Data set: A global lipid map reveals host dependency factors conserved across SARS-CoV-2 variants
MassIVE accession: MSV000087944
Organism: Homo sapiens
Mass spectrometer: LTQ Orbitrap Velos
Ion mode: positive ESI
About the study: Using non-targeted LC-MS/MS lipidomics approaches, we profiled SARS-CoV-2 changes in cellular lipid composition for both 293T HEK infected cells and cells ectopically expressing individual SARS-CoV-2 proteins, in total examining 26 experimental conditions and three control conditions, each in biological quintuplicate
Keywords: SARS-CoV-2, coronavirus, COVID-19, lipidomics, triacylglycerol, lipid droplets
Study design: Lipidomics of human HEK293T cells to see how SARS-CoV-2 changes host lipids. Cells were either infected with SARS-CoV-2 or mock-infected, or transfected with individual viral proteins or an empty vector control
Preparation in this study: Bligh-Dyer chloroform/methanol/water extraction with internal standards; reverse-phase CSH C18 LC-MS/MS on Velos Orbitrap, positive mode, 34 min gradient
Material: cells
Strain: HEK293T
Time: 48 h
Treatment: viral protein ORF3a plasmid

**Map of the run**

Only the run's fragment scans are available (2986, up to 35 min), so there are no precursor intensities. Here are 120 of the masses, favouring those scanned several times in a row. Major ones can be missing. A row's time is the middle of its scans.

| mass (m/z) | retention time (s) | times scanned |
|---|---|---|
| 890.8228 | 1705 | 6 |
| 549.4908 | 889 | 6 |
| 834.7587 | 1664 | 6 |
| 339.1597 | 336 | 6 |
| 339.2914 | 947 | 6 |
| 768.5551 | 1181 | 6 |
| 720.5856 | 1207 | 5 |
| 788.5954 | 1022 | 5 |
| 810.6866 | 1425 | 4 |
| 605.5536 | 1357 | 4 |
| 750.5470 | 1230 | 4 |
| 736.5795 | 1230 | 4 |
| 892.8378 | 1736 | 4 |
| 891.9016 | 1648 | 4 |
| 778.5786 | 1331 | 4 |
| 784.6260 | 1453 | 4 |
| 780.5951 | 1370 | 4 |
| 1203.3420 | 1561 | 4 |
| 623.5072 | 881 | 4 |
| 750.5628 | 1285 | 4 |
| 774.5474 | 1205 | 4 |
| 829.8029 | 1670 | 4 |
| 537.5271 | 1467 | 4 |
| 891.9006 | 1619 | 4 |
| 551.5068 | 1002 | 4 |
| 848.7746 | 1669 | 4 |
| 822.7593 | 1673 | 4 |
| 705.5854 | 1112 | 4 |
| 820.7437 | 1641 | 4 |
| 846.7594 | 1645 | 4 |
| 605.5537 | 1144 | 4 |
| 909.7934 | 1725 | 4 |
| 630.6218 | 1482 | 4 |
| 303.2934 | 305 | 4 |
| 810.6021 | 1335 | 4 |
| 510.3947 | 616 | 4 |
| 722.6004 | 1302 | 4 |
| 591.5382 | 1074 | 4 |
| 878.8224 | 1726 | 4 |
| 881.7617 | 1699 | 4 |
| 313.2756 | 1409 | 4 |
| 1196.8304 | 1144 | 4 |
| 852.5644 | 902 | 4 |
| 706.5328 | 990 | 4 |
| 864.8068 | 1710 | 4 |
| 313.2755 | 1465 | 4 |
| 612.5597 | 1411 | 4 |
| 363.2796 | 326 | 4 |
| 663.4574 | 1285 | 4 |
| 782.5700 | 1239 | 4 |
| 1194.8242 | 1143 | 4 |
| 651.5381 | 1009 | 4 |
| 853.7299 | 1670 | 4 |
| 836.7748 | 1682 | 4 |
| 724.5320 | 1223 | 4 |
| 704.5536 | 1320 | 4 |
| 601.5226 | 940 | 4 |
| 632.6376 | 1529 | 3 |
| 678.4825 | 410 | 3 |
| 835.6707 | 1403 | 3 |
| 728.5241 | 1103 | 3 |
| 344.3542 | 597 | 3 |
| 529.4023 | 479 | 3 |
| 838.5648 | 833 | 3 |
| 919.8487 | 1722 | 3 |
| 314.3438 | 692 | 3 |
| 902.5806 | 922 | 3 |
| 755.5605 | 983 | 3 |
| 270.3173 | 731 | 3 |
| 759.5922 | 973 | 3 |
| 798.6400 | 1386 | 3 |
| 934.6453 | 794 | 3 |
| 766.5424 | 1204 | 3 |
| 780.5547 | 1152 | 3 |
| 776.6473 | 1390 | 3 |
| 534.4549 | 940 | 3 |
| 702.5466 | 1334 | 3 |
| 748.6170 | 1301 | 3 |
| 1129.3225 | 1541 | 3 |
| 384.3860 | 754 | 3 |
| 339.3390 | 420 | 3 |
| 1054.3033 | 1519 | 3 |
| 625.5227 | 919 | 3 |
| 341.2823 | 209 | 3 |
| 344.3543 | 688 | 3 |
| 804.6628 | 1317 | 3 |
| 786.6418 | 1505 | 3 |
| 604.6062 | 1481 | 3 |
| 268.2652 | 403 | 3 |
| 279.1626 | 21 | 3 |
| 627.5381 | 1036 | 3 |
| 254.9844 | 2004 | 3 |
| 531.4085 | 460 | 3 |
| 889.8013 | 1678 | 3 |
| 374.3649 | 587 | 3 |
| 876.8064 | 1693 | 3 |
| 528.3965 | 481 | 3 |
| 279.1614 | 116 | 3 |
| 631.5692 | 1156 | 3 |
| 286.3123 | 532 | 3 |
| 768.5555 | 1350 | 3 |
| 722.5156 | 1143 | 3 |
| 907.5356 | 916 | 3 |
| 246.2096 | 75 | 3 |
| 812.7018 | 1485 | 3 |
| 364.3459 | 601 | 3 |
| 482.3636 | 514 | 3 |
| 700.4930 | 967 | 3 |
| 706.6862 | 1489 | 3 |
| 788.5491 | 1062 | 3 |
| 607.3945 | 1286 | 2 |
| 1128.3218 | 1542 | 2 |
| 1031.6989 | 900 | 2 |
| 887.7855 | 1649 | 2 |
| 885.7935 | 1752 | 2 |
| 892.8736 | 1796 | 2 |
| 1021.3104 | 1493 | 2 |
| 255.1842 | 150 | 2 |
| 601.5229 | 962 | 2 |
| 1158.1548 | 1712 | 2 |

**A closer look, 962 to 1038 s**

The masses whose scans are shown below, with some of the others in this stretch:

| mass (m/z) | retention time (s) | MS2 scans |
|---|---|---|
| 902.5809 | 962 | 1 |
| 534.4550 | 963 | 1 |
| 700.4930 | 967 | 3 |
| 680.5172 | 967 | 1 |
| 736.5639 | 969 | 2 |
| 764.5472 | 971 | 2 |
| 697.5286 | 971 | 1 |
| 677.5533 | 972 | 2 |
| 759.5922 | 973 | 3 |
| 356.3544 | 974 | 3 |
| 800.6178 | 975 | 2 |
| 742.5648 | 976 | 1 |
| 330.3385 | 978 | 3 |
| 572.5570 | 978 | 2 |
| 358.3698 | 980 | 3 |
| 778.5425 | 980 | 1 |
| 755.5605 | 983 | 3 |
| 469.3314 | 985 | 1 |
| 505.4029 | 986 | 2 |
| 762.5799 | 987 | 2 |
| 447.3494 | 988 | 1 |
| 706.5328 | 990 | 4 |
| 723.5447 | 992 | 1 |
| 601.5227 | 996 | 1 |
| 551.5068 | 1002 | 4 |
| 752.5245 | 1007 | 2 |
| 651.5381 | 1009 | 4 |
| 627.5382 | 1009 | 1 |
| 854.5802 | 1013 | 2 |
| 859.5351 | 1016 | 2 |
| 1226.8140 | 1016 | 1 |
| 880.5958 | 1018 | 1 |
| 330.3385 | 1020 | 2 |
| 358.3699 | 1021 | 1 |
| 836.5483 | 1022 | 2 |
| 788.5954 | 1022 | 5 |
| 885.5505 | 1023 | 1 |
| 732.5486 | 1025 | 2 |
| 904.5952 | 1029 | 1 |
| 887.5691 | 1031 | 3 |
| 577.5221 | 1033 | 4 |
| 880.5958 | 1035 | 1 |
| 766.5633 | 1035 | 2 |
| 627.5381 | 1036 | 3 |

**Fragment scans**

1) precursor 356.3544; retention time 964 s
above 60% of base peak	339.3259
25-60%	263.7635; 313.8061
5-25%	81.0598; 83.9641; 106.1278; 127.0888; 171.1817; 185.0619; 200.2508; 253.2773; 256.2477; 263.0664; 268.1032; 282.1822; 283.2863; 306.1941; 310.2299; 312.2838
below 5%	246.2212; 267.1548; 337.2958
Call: Composition C22H46NO2+; not identified further. Much of the strong signal is not assigned to this ion.

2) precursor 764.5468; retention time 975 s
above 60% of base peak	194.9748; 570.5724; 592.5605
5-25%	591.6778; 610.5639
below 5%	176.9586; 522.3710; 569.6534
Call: Ion formula probably C40H79NO10P+. This scan alone may not settle the call.

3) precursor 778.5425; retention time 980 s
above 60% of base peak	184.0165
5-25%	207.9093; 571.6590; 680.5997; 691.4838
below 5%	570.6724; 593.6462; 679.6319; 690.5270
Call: Tentatively the lipid PC 36:6 (C44H76NO8P, [M+H]+). This scan alone may not settle the call. Confidence 0.69.
Annotated peaks: 184.0165 C7H7NO3P+

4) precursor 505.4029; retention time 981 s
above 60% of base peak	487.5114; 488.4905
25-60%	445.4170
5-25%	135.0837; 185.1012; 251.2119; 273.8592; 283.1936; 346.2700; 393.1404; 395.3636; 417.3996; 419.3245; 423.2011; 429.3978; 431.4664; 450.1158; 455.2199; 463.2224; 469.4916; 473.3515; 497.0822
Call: Ion formula probably C30H53N2O4+. This scan alone may not settle the call. Much of the strong signal is not assigned to this ion.

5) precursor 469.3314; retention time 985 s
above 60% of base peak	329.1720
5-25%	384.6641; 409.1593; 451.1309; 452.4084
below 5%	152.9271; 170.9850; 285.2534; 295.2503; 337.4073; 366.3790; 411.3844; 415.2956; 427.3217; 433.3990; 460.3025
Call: Ion formula probably C28H46NaO4+. This scan alone may not settle the call.

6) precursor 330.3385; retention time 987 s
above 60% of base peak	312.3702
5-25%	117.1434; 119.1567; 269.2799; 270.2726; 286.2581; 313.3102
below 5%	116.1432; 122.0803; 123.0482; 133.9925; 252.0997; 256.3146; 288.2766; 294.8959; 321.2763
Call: Composition C20H44NO2+; not identified further. Much of the strong signal is not assigned to this ion.

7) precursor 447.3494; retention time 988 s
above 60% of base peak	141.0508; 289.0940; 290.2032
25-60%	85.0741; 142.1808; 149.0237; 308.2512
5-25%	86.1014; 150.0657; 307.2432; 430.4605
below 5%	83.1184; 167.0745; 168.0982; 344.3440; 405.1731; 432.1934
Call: Composition C28H47O4+; not identified further. This scan alone may not settle the call. Much of the strong signal is not assigned to this ion.

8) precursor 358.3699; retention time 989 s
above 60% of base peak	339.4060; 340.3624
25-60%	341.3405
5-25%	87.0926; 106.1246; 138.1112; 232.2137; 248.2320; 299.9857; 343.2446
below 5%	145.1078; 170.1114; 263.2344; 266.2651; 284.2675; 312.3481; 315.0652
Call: Composition C22H48NO2+; not identified further.

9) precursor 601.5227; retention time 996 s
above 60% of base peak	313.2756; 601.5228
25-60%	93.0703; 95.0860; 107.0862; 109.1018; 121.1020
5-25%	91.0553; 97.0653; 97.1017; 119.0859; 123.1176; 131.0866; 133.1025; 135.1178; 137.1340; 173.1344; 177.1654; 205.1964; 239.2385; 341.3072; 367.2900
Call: Ion formula probably C39H69O4+.
Annotated peaks: 91.0553 C7H7+ | 93.0703 C7H9+ | 95.0860 C7H11+ | 97.0653 C6H9O+ | 97.1017 C7H13+ | 107.0862 C8H11+ | 109.1018 C8H13+ | 119.0859 C9H11+ | 121.1020 C9H13+ | 123.1176 C9H15+ | 131.0866 C10H11+ | 133.1025 C10H13+ | 135.1178 C10H15+ | 137.1340 C10H17+ | 173.1344 C13H17+ | 177.1654 C13H21+ | 205.1964 C15H25+ | 239.2385 C16H31O+ | 313.2756 C19H37O3+ | 341.3072 C21H41O3+ | 601.5228 C39H69O4+ (precursor)

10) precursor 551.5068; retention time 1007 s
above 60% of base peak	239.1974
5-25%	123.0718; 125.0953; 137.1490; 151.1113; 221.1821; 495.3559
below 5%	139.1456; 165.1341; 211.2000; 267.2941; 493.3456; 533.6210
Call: Composition C35H67O4+; not identified further. This scan alone may not settle the call. Much of the strong signal is not assigned to this ion.

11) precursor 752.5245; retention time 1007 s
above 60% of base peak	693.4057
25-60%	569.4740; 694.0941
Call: Composition C40H76NNaO8P+; not identified further. This scan alone may not settle the call. Much of the strong signal is not assigned to this ion.

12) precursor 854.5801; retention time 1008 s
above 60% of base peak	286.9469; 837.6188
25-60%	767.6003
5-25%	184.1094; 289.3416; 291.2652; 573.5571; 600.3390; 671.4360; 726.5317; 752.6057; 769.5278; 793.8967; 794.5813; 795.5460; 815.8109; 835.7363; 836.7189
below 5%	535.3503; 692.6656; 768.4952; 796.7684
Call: Ion formula probably C43H85NO13P+. This scan alone may not settle the call.

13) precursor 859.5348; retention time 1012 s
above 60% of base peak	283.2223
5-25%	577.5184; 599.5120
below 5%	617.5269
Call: Ion formula probably C43H81NaO13P+. This scan alone may not settle the call.

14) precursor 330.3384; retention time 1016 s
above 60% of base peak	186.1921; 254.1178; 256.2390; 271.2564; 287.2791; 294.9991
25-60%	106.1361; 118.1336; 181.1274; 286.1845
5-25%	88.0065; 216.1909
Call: Ion formula probably C20H44NO2+. Much of the strong signal is not assigned to this ion.

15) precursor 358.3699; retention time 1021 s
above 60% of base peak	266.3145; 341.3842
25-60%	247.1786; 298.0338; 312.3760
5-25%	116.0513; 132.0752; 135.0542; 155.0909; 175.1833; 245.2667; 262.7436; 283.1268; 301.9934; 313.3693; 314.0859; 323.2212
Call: Ion formula probably C22H48NO2+.

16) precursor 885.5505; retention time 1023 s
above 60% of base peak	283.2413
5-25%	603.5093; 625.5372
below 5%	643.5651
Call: Probably PI 36:2, C45H83O13P, as [M+Na]+. This scan alone may not settle the call. Confidence 0.72.

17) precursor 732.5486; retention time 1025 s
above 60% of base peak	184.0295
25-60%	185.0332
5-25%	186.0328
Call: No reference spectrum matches. Tentative formulas, best first: C40H80NO6P2+, score 0.21.

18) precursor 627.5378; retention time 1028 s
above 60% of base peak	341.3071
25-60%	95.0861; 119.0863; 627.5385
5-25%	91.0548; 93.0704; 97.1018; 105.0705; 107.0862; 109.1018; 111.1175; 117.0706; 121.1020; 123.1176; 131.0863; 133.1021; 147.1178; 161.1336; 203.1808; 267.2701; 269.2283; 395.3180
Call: Ion formula probably C41H71O4+.
Annotated peaks: 91.0548 C7H7+ | 93.0704 C7H9+ | 95.0861 C7H11+ | 97.1018 C7H13+ | 105.0705 C8H9+ | 107.0862 C8H11+ | 109.1018 C8H13+ | 111.1175 C8H15+ | 117.0706 C9H9+ | 119.0863 C9H11+ | 121.1020 C9H13+ | 123.1176 C9H15+ | 131.0863 C10H11+ | 133.1021 C10H13+ | 147.1178 C11H15+ | 161.1336 C12H17+ | 203.1808 C15H23+ | 267.2701 C18H35O+ | 269.2283 C20H29+ | 341.3071 C21H41O3+ | 395.3180 C24H43O4+ | 627.5385 C41H71O4+ (precursor)

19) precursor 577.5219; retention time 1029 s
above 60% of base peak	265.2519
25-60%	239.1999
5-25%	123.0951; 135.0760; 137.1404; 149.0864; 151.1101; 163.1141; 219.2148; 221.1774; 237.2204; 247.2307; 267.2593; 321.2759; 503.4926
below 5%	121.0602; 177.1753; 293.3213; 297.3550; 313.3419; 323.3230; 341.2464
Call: Composition C37H69O4+; not identified further. This scan alone may not settle the call.

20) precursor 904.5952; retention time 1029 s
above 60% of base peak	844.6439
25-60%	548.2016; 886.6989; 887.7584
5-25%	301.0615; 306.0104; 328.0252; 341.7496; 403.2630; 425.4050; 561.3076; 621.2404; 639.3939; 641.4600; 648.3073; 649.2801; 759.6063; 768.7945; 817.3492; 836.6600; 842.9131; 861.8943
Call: Ion formula probably C47H87NO13P+. This scan alone may not settle the call. Much of the strong signal is not assigned to this ion.

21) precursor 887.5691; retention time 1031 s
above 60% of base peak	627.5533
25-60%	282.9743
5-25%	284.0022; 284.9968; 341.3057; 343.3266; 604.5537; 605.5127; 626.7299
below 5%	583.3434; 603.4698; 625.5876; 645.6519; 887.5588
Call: Tentatively the lipid PI 38:4 (C47H83O13P, [M+H]+). Confidence 0.51.

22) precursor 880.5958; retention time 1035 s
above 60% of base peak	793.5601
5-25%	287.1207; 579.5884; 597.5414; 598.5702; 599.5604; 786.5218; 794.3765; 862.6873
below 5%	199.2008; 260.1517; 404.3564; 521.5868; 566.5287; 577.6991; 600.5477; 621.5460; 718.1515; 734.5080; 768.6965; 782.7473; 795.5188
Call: Ion formula probably C45H87NO13P+.

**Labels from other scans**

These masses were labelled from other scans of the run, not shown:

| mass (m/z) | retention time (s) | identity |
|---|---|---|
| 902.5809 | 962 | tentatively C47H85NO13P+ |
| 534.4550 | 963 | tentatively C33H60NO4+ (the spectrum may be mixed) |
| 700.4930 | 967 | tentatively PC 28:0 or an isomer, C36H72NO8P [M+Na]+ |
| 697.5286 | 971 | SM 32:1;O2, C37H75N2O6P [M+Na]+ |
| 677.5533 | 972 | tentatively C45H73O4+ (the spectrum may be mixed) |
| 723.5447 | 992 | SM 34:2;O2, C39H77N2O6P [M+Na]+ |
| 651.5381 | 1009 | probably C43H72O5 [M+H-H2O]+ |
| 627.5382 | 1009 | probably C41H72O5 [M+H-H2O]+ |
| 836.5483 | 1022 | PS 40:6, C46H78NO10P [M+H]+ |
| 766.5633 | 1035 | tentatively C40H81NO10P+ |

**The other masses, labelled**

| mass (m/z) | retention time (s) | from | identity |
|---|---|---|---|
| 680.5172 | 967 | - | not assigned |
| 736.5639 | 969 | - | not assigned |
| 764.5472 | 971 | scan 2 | tentatively C40H79NO10P+ |
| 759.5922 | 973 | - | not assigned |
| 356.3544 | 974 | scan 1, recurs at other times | probably C22H46NO2+ (the spectrum may be mixed) (perhaps background, or a peak's tail) |
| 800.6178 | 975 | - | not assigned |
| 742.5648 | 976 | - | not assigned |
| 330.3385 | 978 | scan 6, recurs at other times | probably C20H44NO2+ (the spectrum may be mixed) (perhaps background, or a peak's tail) |
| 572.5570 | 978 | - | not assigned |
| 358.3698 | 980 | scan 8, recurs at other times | probably C22H48NO2+ (perhaps background, or a peak's tail) |
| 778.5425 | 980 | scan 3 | tentatively PC 36:6, C44H76NO8P [M+H]+ |
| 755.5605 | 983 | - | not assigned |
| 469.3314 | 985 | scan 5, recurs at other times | tentatively C28H46NaO4+ (perhaps background, or a peak's tail) |
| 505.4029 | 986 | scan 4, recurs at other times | tentatively C30H53N2O4+ (the spectrum may be mixed) (perhaps background, or a peak's tail) |
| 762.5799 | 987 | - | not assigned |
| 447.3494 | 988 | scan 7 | probably C28H47O4+ (the spectrum may be mixed) |
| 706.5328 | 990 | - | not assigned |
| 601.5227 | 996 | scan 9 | tentatively C39H69O4+ |
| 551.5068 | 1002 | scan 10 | probably C35H67O4+ (the spectrum may be mixed) |
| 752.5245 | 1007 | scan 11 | probably C40H76NNaO8P+ (the spectrum may be mixed) |
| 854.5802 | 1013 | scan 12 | tentatively C43H85NO13P+ |
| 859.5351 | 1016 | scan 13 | tentatively C43H81NaO13P+ |
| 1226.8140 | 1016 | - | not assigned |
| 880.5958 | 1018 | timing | probably [M+NH4]+ of the molecule that gives 885.5505 (likely PI 36:2) |
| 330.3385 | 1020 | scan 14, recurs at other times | tentatively C20H44NO2+ (the spectrum may be mixed) (perhaps background, or a peak's tail) |
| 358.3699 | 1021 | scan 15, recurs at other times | tentatively C22H48NO2+ (perhaps background, or a peak's tail) |
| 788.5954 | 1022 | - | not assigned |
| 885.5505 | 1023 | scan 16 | likely PI 36:2, C45H83O13P [M+Na]+ |
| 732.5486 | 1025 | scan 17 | not assigned |
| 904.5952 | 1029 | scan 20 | tentatively C47H87NO13P+ (the spectrum may be mixed) |
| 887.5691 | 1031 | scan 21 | tentatively PI 38:4, C47H83O13P [M+H]+ |
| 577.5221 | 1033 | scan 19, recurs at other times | probably C37H69O4+ (perhaps background, or a peak's tail) |
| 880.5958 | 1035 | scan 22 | tentatively C45H87NO13P+ |
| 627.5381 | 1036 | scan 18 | tentatively C41H71O4+ |

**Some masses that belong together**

- At 1023 s, 2 masses probably come from one molecule, likely PI 36:2 (C45H83O13P): 885.5505 [M+Na]+ and 880.5958 [M+NH4]+.